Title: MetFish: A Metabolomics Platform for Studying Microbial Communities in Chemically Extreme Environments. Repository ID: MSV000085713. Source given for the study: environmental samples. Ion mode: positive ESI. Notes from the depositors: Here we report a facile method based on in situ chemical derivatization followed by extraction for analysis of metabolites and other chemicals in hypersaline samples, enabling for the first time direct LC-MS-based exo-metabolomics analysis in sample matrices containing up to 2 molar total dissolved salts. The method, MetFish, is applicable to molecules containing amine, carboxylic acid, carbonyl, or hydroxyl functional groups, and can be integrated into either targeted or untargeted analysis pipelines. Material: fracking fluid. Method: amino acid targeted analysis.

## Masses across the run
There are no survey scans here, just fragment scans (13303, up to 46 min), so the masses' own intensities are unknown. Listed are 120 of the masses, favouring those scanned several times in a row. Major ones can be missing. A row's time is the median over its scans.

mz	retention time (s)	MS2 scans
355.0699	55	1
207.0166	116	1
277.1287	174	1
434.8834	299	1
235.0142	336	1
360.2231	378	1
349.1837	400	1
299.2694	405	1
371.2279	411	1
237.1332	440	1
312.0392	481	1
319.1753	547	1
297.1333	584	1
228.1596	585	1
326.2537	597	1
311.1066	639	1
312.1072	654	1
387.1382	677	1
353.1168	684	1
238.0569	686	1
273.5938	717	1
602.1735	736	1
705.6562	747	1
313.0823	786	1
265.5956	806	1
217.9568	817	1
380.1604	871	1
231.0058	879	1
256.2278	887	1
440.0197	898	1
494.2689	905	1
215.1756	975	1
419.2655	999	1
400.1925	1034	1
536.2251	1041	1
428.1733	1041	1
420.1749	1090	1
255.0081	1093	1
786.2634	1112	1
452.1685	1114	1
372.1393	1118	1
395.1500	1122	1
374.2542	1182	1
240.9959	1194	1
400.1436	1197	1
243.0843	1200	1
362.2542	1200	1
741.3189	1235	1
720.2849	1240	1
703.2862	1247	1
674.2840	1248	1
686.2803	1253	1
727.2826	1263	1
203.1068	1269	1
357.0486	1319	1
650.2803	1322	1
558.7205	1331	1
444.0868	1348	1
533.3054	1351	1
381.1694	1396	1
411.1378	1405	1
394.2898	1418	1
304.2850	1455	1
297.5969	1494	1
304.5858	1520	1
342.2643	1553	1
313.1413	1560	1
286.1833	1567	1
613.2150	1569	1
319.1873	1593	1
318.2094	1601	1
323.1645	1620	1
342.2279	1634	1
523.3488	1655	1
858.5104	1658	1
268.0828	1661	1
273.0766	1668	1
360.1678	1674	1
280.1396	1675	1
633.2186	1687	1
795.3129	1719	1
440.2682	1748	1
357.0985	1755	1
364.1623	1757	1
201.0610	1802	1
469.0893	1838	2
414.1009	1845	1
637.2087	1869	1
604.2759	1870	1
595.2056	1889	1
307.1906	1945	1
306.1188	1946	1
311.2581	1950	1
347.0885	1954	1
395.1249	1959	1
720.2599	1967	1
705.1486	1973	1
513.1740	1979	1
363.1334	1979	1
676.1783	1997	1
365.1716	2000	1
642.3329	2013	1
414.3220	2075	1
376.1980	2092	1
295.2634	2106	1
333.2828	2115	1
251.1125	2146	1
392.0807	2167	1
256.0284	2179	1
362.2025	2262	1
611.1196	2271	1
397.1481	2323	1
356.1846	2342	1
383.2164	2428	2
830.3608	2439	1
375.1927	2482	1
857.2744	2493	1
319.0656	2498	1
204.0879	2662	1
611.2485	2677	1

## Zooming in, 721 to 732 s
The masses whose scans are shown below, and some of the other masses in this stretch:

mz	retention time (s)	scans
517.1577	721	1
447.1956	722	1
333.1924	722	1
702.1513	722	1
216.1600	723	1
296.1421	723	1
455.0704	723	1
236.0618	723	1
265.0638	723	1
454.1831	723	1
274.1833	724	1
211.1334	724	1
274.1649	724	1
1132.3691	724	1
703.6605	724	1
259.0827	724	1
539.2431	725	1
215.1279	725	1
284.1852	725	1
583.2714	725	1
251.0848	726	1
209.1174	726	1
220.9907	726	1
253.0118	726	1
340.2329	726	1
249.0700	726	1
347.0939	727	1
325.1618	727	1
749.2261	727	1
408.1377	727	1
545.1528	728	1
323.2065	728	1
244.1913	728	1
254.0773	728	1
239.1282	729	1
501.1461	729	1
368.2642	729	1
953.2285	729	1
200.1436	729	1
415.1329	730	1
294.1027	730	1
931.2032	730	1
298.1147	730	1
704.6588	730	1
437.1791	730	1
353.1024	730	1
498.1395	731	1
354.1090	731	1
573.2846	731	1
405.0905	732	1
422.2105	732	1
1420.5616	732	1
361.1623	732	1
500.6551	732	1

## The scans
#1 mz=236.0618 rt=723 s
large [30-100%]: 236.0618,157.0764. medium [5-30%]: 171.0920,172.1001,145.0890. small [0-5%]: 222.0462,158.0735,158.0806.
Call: Fragments with one fitting formula: 157.0764 C10H9N2+.

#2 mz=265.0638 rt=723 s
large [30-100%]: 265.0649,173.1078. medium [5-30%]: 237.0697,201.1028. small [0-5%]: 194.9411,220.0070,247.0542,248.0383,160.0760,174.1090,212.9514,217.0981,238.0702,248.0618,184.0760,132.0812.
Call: Precursor loses CO to 237.0697, C2H7N to 220.0070. Best ion formula, uncertain: C12H13N2O3S+. A better scan would help confirm this.

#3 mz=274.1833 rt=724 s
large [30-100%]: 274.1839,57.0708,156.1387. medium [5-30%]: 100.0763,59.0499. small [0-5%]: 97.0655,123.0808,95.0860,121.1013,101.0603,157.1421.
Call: Candidate ion formulas, none certain: C14H28NO2S+ 0.78. If right, neutral C14H27NO2S, [M+H]+. Under C14H28NO2S+: fragment formulas: 156.1387 C9H18NO+, 123.0808 C8H11O+, 100.0763 C5H10NO+, 97.0655 C6H9O+, 59.0499 C3H7O+, 57.0708 C4H9+.

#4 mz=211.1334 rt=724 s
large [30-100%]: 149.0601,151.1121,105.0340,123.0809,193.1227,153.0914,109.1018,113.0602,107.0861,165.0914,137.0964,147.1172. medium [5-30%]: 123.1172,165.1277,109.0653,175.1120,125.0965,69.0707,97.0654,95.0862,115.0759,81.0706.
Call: Assigned product ions: 151.1121 C10H15O+, 149.0601 C9H9O2+, 105.0340 C7H5O+. Ion formula C12H19O3+; adduct and structure open.

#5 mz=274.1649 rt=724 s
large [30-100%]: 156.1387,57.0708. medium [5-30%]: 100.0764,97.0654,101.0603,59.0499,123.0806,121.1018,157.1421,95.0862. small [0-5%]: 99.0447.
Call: Best ion formula, uncertain: C13H24NO5+. This spectrum alone may not be enough to confirm it.

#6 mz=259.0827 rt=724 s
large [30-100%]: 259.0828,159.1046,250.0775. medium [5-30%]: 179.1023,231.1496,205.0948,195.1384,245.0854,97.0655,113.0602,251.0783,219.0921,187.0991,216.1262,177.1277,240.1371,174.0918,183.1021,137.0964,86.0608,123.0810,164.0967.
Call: Fragments with one fitting formula: 123.0810 C8H11O+, 113.0602 C6H9O2+, 97.0655 C6H9O+, 86.0608 C4H8NO+.

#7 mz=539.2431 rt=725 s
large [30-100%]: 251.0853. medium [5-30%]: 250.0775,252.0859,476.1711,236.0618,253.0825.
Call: Candidate ion formulas, none certain: C26H39N2O8S+ 0.17.

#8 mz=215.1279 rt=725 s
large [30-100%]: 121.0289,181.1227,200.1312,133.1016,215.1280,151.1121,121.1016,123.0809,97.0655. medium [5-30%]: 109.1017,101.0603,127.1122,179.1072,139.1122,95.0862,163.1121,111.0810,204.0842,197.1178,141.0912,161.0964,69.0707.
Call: Precursor loses H2O to 197.1178, 2 H2O to 179.1072, 3 H2O to 161.0964, CH2O2 + H2O to 151.1121. Assigned ions: 151.1121 C10H15O+, 133.1016 C10H13+, 121.1016 C9H13+. Best ion formula, uncertain: C11H19O4+.

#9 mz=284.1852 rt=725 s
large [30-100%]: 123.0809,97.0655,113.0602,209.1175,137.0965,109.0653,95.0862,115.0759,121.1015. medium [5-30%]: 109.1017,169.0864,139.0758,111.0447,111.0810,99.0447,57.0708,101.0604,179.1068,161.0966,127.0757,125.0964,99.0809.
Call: Fragment formulas: 209.1175 C12H17O3+, 123.0809 C8H11O+, 113.0602 C6H9O2+, 97.0655 C6H9O+. Ion C15H26NO4+, likely [M+NH4]+ of C15H22O4; structure open.

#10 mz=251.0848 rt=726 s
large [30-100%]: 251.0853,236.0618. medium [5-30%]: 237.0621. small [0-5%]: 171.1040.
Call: Likely Dansylamide, CN(C)c1cccc2c(S(N)(=O)=O)cccc12 (C12H14N2O2S, [M+H]+). Class: Naphthalenes.
Ranked candidates for C12H14N2O2S [M+H]+:
Dansylamide, CN(C)c1cccc2c(S(N)(=O)=O)cccc12 (78%)
not listed (22%)

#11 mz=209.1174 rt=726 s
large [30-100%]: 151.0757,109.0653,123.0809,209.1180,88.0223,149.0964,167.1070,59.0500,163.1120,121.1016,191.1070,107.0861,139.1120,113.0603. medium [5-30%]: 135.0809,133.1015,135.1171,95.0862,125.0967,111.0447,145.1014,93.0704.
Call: Assigned ions: 167.1070 C10H15O2+, 151.0757 C9H11O2+, 149.0964 C10H13O+, 123.0809 C8H11O+, 109.0653 C7H9O+, 59.0500 C3H7O+. Ion formula C12H17O3+; adduct and structure open.

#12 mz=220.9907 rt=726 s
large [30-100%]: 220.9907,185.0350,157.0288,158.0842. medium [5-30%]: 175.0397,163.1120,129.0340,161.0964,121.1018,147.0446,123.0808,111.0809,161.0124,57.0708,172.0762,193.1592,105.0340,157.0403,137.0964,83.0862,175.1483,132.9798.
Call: No annotation.

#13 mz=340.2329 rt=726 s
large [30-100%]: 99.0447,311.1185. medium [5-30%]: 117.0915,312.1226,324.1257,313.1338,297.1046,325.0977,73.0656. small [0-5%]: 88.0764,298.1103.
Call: Ion C15H34NO7+, likely [M+NH4]+ of C15H30O7; structure open. A better scan would help confirm this.
Ranked candidates for C15H30O7 [M+NH4]+:
CCOCCOCCOCCC(=O)OCCOCCOCC (in silico) (12%)
CCOCCOCCOCCOCCOCCC(=O)OCC (9%)
CCOCCOCCOCCOCCOCCOCC1CO1 (9%)
not listed (70%)

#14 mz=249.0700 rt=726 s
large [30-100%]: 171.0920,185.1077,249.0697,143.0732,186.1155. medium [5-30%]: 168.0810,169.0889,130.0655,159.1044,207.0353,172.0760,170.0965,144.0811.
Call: Fragments: 185.1077 C12H13N2+, 168.0810 C12H10N+, 130.0655 C9H8N+. Best ion formula, uncertain: C12H13N2O2S+.

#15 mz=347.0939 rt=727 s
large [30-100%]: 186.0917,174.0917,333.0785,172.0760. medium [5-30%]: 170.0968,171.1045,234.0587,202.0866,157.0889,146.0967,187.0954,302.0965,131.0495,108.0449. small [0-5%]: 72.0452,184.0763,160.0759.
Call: Fragments with one fitting formula: 146.0967 C10H12N+, 108.0449 C6H6NO+.

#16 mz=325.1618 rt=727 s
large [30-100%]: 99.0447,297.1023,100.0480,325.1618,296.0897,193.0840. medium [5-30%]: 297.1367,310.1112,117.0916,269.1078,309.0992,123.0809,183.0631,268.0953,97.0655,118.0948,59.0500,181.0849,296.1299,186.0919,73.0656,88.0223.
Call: Best ion formula, uncertain: C15H26NaO6+. This ion alone may not settle the call.

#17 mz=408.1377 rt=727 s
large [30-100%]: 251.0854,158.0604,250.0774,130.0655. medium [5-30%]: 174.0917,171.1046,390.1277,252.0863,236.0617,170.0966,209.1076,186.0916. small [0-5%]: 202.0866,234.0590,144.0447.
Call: Precursor loses H2O to 390.1277. Peaks explained: 390.1277 C22H20N3O2S+, 251.0854 C12H15N2O2S+, 158.0604 C10H8NO+, 130.0655 C9H8N+. Ion C22H22N3O3S+, likely [M+H]+ of C22H21N3O3S; structure open.

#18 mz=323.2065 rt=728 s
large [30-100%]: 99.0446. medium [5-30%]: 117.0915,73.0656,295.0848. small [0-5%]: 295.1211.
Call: Comes out with scan 13, and the two masses fit one molecule, C15H30O7, as [M+NH4]+ there and [M+H]+ here. So this ion is probably C15H31O7+.
Ranked candidates for C15H30O7 [M+H]+:
CCOCCOCCOCCC(=O)OCCOCCOCC (in silico) (16%)
not listed (84%)

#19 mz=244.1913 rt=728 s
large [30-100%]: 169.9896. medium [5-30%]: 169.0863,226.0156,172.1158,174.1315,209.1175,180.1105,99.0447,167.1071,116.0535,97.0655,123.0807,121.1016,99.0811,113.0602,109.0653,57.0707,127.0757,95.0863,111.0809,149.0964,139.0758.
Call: Best ion formula, uncertain: C13H26NO3+. This spectrum alone may not be enough to confirm it. Much of the strong signal is not assigned to this ion.

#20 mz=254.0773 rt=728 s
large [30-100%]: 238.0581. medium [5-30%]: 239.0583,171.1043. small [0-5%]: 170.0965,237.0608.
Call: Candidate ion formulas, none certain: C13H17ClNS+ 0.11.

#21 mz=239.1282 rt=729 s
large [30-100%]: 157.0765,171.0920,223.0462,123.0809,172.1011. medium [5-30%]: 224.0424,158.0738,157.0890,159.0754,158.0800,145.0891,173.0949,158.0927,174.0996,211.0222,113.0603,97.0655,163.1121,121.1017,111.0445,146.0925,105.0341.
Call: Peaks explained: 123.0809 C8H11O+, 113.0603 C6H9O2+. Best ion formula, uncertain: C13H19O4+. Much of the strong signal is not assigned to this ion.

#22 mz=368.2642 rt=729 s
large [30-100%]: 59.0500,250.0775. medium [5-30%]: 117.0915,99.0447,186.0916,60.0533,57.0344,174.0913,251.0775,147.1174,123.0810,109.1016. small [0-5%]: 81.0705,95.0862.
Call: Fragments with one fitting formula: 147.1174 C11H15+, 117.0915 C6H13O2+, 99.0447 C5H7O2+, 59.0500 C3H7O+, 57.0344 C3H5O+.

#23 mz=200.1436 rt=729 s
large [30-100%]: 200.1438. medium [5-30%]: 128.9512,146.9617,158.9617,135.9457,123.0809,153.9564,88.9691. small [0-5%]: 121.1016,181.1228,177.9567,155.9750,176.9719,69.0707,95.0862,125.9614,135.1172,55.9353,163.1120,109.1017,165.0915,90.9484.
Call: Fragment formulas: 121.1016 C9H13+, 69.0707 C5H9+. Best ion formula, uncertain: C14H18N+.

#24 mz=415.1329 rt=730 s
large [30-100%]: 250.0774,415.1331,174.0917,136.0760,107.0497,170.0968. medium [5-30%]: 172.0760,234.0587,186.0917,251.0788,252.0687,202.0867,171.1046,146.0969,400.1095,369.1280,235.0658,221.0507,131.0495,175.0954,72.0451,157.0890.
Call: Assigned product ions: 234.0587 C12H12NO2S+, 202.0867 C12H12NO2+, 186.0917 C12H12NO+, 172.0760 C11H10NO+, 136.0760 C8H10NO+, 107.0497 C7H7O+. [M+H]+ of C21H22N2O5S; best candidate, uncertain: CN(C)c1cccc2c(S(=O)(=O)NC(Cc3ccc(O)cc3)C(=O)O)cccc12.
Ranked candidates for C21H22N2O5S [M+H]+:
CN(C)c1cccc2c(S(=O)(=O)NC(Cc3ccc(O)cc3)C(=O)O)cccc12 (69%)
not listed (31%)

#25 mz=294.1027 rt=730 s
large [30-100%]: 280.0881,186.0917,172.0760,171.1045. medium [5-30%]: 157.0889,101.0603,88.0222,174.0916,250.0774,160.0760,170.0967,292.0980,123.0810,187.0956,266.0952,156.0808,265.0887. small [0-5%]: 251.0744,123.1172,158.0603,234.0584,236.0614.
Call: Fragments with one fitting formula: 123.0810 C8H11O+, 101.0603 C5H9O2+.

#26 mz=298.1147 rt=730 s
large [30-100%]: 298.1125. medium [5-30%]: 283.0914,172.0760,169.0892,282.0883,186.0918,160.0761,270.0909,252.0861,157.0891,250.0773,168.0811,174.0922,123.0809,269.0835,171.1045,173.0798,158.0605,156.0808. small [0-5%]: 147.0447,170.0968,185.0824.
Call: Not annotated.

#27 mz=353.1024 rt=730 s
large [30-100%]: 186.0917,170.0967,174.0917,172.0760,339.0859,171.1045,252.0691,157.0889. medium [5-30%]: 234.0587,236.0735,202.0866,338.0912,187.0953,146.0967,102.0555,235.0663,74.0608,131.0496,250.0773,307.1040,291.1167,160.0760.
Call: Reads as calcium adduct ion (CaC11H24N3O5Cl+).

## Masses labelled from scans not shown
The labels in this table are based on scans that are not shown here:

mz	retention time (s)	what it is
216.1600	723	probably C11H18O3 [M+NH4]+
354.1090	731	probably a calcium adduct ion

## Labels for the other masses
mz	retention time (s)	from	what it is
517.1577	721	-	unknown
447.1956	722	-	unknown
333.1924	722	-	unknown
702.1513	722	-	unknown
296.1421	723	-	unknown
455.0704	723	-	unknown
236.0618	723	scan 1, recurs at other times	unknown (perhaps background, or a peak's tail)
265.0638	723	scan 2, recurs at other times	tentatively C12H13N2O3S+ (perhaps background, or a peak's tail)
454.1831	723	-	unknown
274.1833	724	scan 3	unknown
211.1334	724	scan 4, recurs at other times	C12H19O3+ (perhaps background, or a peak's tail)
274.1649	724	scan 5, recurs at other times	tentatively C13H24NO5+ (perhaps background, or a peak's tail)
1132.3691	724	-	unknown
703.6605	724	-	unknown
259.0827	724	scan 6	unknown
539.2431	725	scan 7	unknown
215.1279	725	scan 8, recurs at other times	tentatively C11H19O4+ (perhaps background, or a peak's tail)
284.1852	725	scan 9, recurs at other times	probably C15H22O4 [M+NH4]+ (perhaps background, or a peak's tail)
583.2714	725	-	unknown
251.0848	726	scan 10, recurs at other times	likely Dansylamide, C12H14N2O2S [M+H]+ (perhaps background, or a peak's tail)
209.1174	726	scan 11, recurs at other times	C12H17O3+ (perhaps background, or a peak's tail)
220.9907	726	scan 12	unknown
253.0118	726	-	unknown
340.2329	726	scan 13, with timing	probably [M+NH4]+ of the molecule that gives 323.2065 (C15H30O7)
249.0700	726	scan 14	tentatively C12H13N2O2S+
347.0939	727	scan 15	unknown
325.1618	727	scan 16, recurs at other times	tentatively C15H26NaO6+ (perhaps background, or a peak's tail)
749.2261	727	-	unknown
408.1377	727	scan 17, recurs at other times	probably C22H21N3O3S [M+H]+ (perhaps background, or a peak's tail)
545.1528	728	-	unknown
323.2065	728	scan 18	probably C15H30O7 [M+H]+
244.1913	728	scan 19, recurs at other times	tentatively C13H26NO3+ (the spectrum may be mixed) (perhaps background, or a peak's tail)
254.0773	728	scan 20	unknown
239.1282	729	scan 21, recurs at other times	tentatively C13H19O4+ (the spectrum may be mixed) (perhaps background, or a peak's tail)
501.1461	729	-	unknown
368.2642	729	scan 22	unknown
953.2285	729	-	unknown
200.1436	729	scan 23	tentatively C14H18N+
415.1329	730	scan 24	tentatively CN(C)c1cccc2c(S(=O)(=O)NC(Cc3ccc(O)cc3)C(=O)O)cccc12, C21H22N2O5S [M+H]+
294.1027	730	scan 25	unknown
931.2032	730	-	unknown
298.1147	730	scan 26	unknown
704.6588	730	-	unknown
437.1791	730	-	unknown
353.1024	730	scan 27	probably a calcium adduct ion
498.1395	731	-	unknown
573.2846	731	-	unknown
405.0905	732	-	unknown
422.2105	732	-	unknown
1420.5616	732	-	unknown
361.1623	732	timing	probably [M+K]+ of the molecule that gives 323.2065 (C15H30O7)
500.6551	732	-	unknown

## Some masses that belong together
- At 728 s, 3 masses probably come from one molecule, C15H30O7: 323.2065 [M+H]+, 340.2329 [M+NH4]+ and 361.1623 [M+K]+.